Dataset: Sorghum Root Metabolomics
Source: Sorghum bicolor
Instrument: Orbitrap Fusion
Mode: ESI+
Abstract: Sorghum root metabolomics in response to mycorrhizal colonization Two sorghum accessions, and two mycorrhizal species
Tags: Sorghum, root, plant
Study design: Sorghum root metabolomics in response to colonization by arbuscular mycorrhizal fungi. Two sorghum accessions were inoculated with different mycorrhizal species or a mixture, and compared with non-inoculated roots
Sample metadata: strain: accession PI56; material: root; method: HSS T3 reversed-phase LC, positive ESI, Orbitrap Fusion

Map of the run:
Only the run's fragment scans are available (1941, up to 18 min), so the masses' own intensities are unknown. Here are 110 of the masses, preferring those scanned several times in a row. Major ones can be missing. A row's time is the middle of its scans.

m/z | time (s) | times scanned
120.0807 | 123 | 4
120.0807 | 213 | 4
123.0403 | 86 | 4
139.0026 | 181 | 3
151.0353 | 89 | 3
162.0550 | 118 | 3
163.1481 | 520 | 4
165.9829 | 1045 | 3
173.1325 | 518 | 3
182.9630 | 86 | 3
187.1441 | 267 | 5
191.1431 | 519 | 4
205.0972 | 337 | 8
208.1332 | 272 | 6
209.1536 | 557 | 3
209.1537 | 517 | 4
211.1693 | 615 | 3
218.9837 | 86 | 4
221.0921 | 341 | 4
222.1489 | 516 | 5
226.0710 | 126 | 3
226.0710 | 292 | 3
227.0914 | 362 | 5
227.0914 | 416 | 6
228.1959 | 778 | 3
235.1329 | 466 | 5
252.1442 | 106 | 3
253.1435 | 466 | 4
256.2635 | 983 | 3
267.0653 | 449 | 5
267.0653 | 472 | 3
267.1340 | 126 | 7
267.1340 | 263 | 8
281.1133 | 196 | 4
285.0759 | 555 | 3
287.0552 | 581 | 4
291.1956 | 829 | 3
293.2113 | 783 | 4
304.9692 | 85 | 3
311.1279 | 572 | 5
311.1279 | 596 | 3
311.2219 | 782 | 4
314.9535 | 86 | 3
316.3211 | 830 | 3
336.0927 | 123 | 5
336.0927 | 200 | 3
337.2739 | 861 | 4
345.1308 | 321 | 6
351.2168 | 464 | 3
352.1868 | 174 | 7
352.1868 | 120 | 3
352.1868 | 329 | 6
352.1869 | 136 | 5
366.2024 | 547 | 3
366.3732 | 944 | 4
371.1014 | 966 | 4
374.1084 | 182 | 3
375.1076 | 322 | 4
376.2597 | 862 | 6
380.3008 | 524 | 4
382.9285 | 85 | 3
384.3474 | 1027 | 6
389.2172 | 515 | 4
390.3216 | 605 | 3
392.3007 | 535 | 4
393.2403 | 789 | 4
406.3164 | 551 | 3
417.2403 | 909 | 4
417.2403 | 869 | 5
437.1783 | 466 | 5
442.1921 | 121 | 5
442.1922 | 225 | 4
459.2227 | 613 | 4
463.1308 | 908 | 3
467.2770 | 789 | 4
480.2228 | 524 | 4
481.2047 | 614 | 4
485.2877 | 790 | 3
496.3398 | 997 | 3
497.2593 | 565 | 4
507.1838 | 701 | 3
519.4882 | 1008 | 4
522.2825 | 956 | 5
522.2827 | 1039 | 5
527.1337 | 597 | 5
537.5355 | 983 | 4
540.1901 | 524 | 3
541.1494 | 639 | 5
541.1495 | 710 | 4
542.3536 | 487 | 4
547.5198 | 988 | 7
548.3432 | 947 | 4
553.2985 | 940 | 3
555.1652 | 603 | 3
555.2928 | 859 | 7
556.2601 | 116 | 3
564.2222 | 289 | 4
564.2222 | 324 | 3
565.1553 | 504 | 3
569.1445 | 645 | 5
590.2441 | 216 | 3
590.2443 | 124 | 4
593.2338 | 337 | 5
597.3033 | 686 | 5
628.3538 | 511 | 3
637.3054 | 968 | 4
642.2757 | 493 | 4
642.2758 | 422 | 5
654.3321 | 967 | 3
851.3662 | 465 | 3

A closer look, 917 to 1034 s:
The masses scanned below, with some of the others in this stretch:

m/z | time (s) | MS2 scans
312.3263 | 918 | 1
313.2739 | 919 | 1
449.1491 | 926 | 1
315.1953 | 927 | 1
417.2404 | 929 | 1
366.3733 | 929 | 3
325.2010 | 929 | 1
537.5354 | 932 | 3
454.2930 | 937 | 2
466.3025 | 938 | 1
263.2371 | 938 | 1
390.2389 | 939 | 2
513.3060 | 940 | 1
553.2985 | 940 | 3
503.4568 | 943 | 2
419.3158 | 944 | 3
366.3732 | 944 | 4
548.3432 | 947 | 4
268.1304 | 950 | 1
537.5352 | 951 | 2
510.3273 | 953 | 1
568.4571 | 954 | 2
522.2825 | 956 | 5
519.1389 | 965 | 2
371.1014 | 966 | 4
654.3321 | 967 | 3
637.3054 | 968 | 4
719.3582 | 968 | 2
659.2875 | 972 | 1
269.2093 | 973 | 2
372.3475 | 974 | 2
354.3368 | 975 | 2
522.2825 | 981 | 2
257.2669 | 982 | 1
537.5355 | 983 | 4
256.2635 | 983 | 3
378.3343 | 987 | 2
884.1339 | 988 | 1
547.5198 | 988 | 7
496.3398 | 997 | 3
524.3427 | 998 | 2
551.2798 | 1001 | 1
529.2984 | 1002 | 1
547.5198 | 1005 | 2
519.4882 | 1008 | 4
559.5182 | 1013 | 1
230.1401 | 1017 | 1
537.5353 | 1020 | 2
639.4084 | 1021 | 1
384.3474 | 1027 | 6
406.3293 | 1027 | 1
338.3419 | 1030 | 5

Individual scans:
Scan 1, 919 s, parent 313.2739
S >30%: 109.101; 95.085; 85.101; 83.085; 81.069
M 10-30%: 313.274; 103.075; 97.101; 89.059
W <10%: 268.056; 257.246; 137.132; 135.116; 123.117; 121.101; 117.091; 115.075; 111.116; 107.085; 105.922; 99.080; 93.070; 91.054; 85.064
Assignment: The ion is C19H37O3+. Likely class: Glycerolipids.
Peak assignments:
81.069 C6H9+
83.085 C6H11+
85.101 C6H13+
93.070 C7H9+
95.085 C7H11+
97.101 C7H13+
103.075 C5H11O2+
109.101 C8H13+
117.091 C6H13O2+
123.117 C9H15+
135.116 C10H15+
257.246 C16H33O2+ (C3H4O lost)
313.274 C19H37O3+ (precursor)

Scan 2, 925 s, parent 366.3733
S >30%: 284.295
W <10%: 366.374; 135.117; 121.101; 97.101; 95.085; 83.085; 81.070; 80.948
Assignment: C24H48NO+; most likely C24H47NO as [M+H]+. No structure assigned.
Ranked candidates for C24H47NO [M+H]+:
N-cyclohexyloctadecanamide, CCCCCCCCCCCCCCCCCC(=O)NC1CCCCC1: 0.46
other: 0.54
Peak assignments:
81.070 C6H9+
83.085 C6H11+
95.085 C7H11+
97.101 C7H13+
135.117 C10H15+
284.295 C18H38NO+ (C6H10 lost)
366.374 C24H48NO+ (precursor)

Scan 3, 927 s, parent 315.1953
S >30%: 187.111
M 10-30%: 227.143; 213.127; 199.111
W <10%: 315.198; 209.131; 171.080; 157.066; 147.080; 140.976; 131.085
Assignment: [M+H]+ of 1,4a-dimethyl-9-oxo-7-propan-2-yl-3,4,10,10a-tetrahydro-2H-phenanthrene-1-carboxylic acid (C20H26O3); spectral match. CC(C)c1ccc2c(c1)C(=O)CC1C(C)(C(=O)O)CCCC21C.
Peak assignments:
131.085 C10H11+
147.080 C10H11O+
171.080 C12H11O+
187.111 C13H15O+
199.111 C14H15O+
209.131 C16H17+
213.127 C15H17O+

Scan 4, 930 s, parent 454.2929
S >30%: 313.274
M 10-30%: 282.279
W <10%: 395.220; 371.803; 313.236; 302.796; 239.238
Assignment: [M+H]+ of LPE 16:0, C21H44NO7P (rule-based lipid annotation). The spectrum gives chain length, not branching or attachment site.
Peak assignments:
282.279 C18H36NO+
313.236 C18H33O4+

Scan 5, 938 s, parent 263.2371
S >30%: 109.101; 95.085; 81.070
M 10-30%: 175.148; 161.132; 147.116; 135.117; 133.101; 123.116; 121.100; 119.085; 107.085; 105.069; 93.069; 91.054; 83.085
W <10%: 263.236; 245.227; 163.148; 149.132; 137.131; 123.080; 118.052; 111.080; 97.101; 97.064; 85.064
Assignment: The ion is C18H31O+.
Peak assignments:
81.070 C6H9+
83.085 C6H11+
85.064 C5H9O+
91.054 C7H7+
93.069 C7H9+
95.085 C7H11+
97.064 C6H9O+
97.101 C7H13+
105.069 C8H9+
107.085 C8H11+
109.101 C8H13+
111.080 C7H11O+
119.085 C9H11+
121.100 C9H13+
123.080 C8H11O+
123.116 C9H15+
133.101 C10H13+
135.117 C10H15+
137.131 C10H17+
147.116 C11H15+
149.132 C11H17+
161.132 C12H17+
163.148 C12H19+
175.148 C13H19+ (C5H12O lost)
263.236 C18H31O+ (precursor)

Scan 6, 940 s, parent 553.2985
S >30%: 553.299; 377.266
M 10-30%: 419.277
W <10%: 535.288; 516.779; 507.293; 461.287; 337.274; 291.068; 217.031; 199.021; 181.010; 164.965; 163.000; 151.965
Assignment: C27H46NaO10+; most likely C27H46O10 as [M+Na]+. No structure assigned.
Ranked candidates for C27H46O10 [M+Na]+:
CCCCCC=CCC=CCCCCCCCC(=O)OCC(O)COC1OC(C(=O)O)C(O)C(O)C1O: 0.20
other: 0.80
Peak assignments:
163.000 C6H4NaO4+
199.021 C6H8NaO6+
217.031 C6H10NaO7+
291.068 C9H16NaO9+
377.266 C23H37O4+
419.277 C25H39O5+
553.299 C27H46NaO10+ (precursor)

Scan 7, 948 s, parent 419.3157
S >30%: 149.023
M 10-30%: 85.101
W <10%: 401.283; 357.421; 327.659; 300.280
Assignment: C26H43O4+; most likely C26H42O4 as [M+H]+. No structure assigned. Likely class: Benzene and substituted derivatives.
Peak assignments:
85.101 C6H13+
149.023 C8H5O3+

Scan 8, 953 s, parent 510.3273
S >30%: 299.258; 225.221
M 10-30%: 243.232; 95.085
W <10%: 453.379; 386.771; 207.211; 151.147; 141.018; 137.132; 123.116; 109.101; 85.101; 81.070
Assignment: C24H48NO10+; most likely C24H44O10 as [M+NH4]+. No structure assigned.

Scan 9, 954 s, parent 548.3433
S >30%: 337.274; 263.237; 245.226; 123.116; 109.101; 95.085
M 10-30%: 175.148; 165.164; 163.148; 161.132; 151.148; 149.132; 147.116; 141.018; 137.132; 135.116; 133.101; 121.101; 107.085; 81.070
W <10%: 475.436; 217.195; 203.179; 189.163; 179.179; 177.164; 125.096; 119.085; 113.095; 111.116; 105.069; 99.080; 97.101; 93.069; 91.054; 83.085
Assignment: C27H50NO10+; most likely C27H46O10 as [M+NH4]+. No structure assigned.
Peak assignments:
81.070 C6H9+
83.085 C6H11+
93.069 C7H9+
95.085 C7H11+
97.101 C7H13+
105.069 C8H9+
107.085 C8H11+
109.101 C8H13+
111.116 C8H15+
119.085 C9H11+
121.101 C9H13+
123.116 C9H15+
133.101 C10H13+
135.116 C10H15+
137.132 C10H17+
141.018 C6H5O4+
147.116 C11H15+
149.132 C11H17+
151.148 C11H19+
161.132 C12H17+
163.148 C12H19+
165.164 C12H21+
175.148 C13H19+
177.164 C13H21+
179.179 C13H23+
189.163 C14H21+
203.179 C15H23+
217.195 C16H25+
245.226 C18H29+
263.237 C18H31O+

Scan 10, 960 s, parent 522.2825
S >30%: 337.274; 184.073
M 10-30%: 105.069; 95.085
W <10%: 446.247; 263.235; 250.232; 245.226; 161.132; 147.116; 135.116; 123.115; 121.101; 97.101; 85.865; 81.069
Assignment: C24H45NO9P+; most likely C24H44NO9P as [M+H]+. No structure assigned.
Peak assignments:
81.069 C6H9+
95.085 C7H11+
97.101 C7H13+
105.069 C8H9+
121.101 C9H13+
135.116 C10H15+
147.116 C11H15+
161.132 C12H17+
184.073 C5H15NO4P+
245.226 C18H29+
263.235 C18H31O+

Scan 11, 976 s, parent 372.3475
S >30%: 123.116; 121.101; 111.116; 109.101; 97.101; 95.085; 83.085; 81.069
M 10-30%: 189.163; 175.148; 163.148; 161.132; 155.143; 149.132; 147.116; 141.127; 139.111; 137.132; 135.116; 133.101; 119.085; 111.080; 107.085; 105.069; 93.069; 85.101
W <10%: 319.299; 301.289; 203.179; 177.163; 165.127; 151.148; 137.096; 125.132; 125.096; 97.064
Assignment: The ion is C22H46NO3+.
Peak assignments:
81.069 C6H9+
83.085 C6H11+
85.101 C6H13+
93.069 C7H9+
95.085 C7H11+
97.064 C6H9O+
97.101 C7H13+
105.069 C8H9+
107.085 C8H11+
109.101 C8H13+
111.080 C7H11O+
111.116 C8H15+
119.085 C9H11+
121.101 C9H13+
123.116 C9H15+
125.096 C8H13O+
125.132 C9H17+
133.101 C10H13+
135.116 C10H15+
137.096 C9H13O+
137.132 C10H17+
139.111 C9H15O+
141.127 C9H17O+
147.116 C11H15+
149.132 C11H17+
151.148 C11H19+
155.143 C10H19O+
161.132 C12H17+
163.148 C12H19+
165.127 C11H17O+
175.148 C13H19+
177.163 C13H21+
189.163 C14H21+
203.179 C15H23+
301.289 C22H37+
319.299 C22H39O+ (2 H2O + NH3 lost)

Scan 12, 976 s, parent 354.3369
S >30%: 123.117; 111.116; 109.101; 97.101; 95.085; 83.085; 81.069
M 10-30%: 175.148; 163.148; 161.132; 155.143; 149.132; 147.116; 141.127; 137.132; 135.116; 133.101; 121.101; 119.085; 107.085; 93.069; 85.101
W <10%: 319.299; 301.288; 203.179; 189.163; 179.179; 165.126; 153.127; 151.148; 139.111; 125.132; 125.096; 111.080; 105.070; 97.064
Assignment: The ion is C22H44NO2+.
Peak assignments:
81.069 C6H9+
83.085 C6H11+
85.101 C6H13+
93.069 C7H9+
95.085 C7H11+
97.064 C6H9O+
97.101 C7H13+
105.070 C8H9+
107.085 C8H11+
109.101 C8H13+
111.080 C7H11O+
111.116 C8H15+
119.085 C9H11+
121.101 C9H13+
123.117 C9H15+
125.096 C8H13O+
125.132 C9H17+
133.101 C10H13+
135.116 C10H15+
137.132 C10H17+
139.111 C9H15O+
141.127 C9H17O+
147.116 C11H15+
149.132 C11H17+
151.148 C11H19+
153.127 C10H17O+
155.143 C10H19O+
161.132 C12H17+
163.148 C12H19+
165.126 C11H17O+
175.148 C13H19+
179.179 C13H23+
189.163 C14H21+
301.288 C22H37+ (2 H2O + NH3 lost)
319.299 C22H39O+ (H2O + NH3 lost)

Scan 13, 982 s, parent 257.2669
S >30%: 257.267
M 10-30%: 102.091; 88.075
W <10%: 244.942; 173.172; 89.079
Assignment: [M+H]+ of C16H33NO; a weak lead is Palmitamide, CCCCCCCCCCCCCCCC(N)=O or something close to it. What was isolated is the M+1 isotope of that ion.

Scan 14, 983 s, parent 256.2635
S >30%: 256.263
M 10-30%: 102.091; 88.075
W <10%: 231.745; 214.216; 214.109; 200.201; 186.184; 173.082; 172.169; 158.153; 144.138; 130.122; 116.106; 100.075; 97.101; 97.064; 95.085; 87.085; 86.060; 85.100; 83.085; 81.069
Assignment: Tentative: Palmitamide (C16H33NO, [M+H]+), CCCCCCCCCCCCCCCC(N)=O, or a close isomer. Branching and double-bond position are not determined by this spectrum.
Peak assignments:
81.069 C6H9+
83.085 C6H11+
85.100 C6H13+
86.060 C4H8NO+
88.075 C4H10NO+
97.101 C7H13+
100.075 C5H10NO+
102.091 C5H12NO+
116.106 C6H14NO+
130.122 C7H16NO+
144.138 C8H18NO+
158.153 C9H20NO+ (C7H14 lost)
172.169 C10H22NO+ (C6H12 lost)
186.184 C11H24NO+ (C5H10 lost)
256.263 C16H34NO+ (precursor)

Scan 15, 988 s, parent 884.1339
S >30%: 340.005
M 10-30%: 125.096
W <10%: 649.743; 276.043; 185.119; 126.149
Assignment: Tentative composition C25H41N7O20P3S+.
Ranked candidates for C25H40N7O20P3S [M+H]+:
malyl-CoA, CC(C)(COP(=O)(O)OP(=O)(O)OCC1OC(n2cnc3c(N)ncnc32)C(O)C1OP(=O)(O)O)C(O)C(=O)NCCC(=O)NCCSC(=O)CC(O)C(=O)O: 0.11
other: 0.89
Peak assignments:
125.096 C8H13O+

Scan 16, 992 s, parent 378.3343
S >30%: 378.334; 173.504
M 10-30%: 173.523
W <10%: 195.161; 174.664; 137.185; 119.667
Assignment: The ion is C22H45NNaO2+. This ion alone may not settle the call.

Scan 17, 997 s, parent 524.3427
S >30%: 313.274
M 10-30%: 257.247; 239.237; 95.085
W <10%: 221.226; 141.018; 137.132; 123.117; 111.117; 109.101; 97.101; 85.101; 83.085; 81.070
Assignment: C25H50NO10+; most likely C25H46O10 as [M+NH4]+. No structure assigned.
Ranked candidates for C25H46O10 [M+NH4]+:
CCCCCCCCCCCCCCCC(=O)OCC(O)COC1OC(C(=O)O)C(O)C(O)C1O (in silico): 0.15
CCCCCCCCCCCCCCCC(=O)OCC(CO)OC1OC(C(=O)O)C(O)C(O)C1O (in silico): 0.05
other: 0.80
Peak assignments:
81.070 C6H9+
83.085 C6H11+
85.101 C6H13+
95.085 C7H11+
97.101 C7H13+
109.101 C8H13+
123.117 C9H15+
141.018 C6H5O4+
239.237 C16H31O+
257.247 C16H33O2+
313.274 C19H37O3+

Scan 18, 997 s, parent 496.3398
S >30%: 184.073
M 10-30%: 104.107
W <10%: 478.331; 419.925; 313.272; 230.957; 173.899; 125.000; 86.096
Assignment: Fragments are those of a lysophosphatidylcholine. Mass fits LPC 16:0, C24H50NO7P, as [M+H]+.
Peak assignments:
86.096 C5H12N+
104.107 C5H14NO+
184.073 C5H15NO4P+
313.272 C19H37O3+

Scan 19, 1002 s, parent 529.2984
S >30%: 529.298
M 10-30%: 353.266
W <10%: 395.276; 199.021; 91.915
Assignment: Appears at about the same time as scan 17, and the two masses fit one molecule, C25H46O10, as [M+NH4]+ there and [M+Na]+ here. The ion is then C25H46NaO10+.
Peak assignments:
199.021 C6H8NaO6+
353.266 C19H38NaO4+
395.276 C21H40NaO5+
529.298 C25H46NaO10+ (precursor)

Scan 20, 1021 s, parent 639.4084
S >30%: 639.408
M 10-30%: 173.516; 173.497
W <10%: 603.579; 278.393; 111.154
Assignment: The ion is C33H60NaO10+. This ion alone may not settle the call.

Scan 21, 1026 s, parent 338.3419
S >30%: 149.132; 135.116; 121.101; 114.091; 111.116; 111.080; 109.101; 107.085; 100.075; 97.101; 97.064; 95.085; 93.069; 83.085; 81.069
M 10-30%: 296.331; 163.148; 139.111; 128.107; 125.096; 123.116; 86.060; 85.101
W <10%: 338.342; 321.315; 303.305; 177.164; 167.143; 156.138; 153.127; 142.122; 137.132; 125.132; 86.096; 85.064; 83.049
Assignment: The ion is C22H44NO+.
Peak assignments:
81.069 C6H9+
83.049 C5H7O+
83.085 C6H11+
85.064 C5H9O+
85.101 C6H13+
86.060 C4H8NO+
86.096 C5H12N+
93.069 C7H9+
95.085 C7H11+
97.064 C6H9O+
97.101 C7H13+
100.075 C5H10NO+
107.085 C8H11+
109.101 C8H13+
111.080 C7H11O+
111.116 C8H15+
114.091 C6H12NO+
121.101 C9H13+
123.116 C9H15+
125.096 C8H13O+
125.132 C9H17+
128.107 C7H14NO+
135.116 C10H15+
137.132 C10H17+
139.111 C9H15O+
142.122 C8H16NO+
149.132 C11H17+
153.127 C10H17O+
156.138 C9H18NO+
163.148 C12H19+
167.143 C11H19O+
177.164 C13H21+
296.331 C20H42N+ (C2H2O lost)
303.305 C22H39+ (H2O + NH3 lost)
321.315 C22H41O+ (NH3 lost)
338.342 C22H44NO+ (precursor)

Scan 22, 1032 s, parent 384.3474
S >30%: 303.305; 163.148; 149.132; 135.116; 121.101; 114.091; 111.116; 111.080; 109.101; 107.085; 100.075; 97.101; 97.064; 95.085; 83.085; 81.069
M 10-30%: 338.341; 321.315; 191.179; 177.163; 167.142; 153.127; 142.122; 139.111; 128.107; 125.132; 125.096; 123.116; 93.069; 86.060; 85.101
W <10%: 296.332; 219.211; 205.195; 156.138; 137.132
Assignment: C23H46NO3+; most likely C23H45NO3 as [M+H]+. No structure assigned.
Ranked candidates for C23H45NO3 [M+H]+:
23-amino-23-oxotricosanoic acid, NC(=O)CCCCCCCCCCCCCCCCCCCCCC(=O)O: 0.13
other: 0.87
Peak assignments:
81.069 C6H9+
83.085 C6H11+
85.101 C6H13+
86.060 C4H8NO+
93.069 C7H9+
95.085 C7H11+
97.064 C6H9O+
97.101 C7H13+
100.075 C5H10NO+
107.085 C8H11+
109.101 C8H13+
111.080 C7H11O+
111.116 C8H15+
114.091 C6H12NO+
121.101 C9H13+
123.116 C9H15+
125.096 C8H13O+
125.132 C9H17+
128.107 C7H14NO+
135.116 C10H15+
137.132 C10H17+
139.111 C9H15O+
142.122 C8H16NO+
149.132 C11H17+
153.127 C10H17O+
156.138 C9H18NO+
163.148 C12H19+
167.142 C11H19O+
177.163 C13H21+
191.179 C14H23+
205.195 C15H25+
303.305 C22H39+
321.315 C22H41O+ (CH5NO2 lost)
338.341 C22H44NO+ (CH2O2 lost)

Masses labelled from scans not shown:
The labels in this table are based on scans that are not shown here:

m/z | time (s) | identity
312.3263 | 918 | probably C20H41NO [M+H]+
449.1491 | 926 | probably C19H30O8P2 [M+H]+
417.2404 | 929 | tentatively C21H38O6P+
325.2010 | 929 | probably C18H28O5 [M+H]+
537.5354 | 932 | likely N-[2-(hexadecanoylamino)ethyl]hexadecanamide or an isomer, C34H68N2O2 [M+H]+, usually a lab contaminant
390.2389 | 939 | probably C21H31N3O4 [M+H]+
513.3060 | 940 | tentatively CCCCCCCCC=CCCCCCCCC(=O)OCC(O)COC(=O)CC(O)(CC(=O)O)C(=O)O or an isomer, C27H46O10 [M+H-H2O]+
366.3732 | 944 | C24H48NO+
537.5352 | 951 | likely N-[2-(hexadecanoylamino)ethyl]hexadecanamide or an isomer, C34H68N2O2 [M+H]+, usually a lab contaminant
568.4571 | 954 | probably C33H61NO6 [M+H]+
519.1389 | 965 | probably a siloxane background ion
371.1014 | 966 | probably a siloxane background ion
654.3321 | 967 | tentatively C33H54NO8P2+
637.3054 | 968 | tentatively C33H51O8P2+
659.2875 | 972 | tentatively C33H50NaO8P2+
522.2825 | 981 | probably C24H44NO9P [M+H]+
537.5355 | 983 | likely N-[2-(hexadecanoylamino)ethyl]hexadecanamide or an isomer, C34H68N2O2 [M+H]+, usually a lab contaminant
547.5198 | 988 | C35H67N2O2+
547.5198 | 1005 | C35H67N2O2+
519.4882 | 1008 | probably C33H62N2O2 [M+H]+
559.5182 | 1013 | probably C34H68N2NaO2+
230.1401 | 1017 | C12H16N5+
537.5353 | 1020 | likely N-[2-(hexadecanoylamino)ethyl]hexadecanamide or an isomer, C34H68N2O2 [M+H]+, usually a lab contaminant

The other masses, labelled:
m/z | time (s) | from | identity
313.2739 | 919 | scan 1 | C19H37O3+
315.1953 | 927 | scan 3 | putatively 1,4a-dimethyl-9-oxo-7-propan-2-yl-3,4,10,10a-tetrahydro-2H-phenanthrene-1-carboxylic acid, C20H26O3 [M+H]+
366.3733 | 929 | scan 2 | probably C24H47NO [M+H]+
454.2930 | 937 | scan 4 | LPE 16:0, C21H44NO7P [M+H]+
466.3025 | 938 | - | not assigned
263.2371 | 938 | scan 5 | C18H31O+
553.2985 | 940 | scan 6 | probably C27H46O10 [M+Na]+
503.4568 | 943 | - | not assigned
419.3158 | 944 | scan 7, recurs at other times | probably C26H42O4 [M+H]+ (perhaps background, or a peak's tail)
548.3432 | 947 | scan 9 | probably C27H46O10 [M+NH4]+
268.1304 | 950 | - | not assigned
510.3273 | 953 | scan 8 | probably C24H44O10 [M+NH4]+
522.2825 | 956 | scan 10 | probably C24H44NO9P [M+H]+
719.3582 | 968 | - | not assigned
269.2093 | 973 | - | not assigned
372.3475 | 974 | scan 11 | C22H46NO3+
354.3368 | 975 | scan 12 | C22H44NO2+
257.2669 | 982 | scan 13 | perhaps an isotope peak of C16H34NO+
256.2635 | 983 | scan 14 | tentatively Palmitamide or an isomer, C16H33NO [M+H]+, usually a lab contaminant
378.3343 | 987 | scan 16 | probably C22H45NNaO2+
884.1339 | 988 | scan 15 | tentatively C25H41N7O20P3S+
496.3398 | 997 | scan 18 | LPC 16:0, C24H50NO7P [M+H]+
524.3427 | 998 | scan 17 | probably C25H46O10 [M+NH4]+
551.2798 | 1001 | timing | probably [M+2Na-H]+ of the molecule that gives 524.3427 (C25H46O10)
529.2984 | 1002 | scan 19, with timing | probably [M+Na]+ of the molecule that gives 524.3427 (C25H46O10)
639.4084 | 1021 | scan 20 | probably C33H60NaO10+
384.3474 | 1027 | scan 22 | probably C23H45NO3 [M+H]+
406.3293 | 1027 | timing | probably [M+Na]+ of the molecule that gives 384.3474 (C23H45NO3)
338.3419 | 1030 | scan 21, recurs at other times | C22H44NO+ (perhaps background, or a peak's tail)

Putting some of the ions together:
- At 998 s, 3 masses probably come from one molecule, C25H46O10: 524.3427 [M+NH4]+, 529.2984 [M+Na]+ and 551.2798 [M+2Na-H]+.
- At 1027 s, 2 masses probably come from one molecule, C23H45NO3: 384.3474 [M+H]+ and 406.3293 [M+Na]+.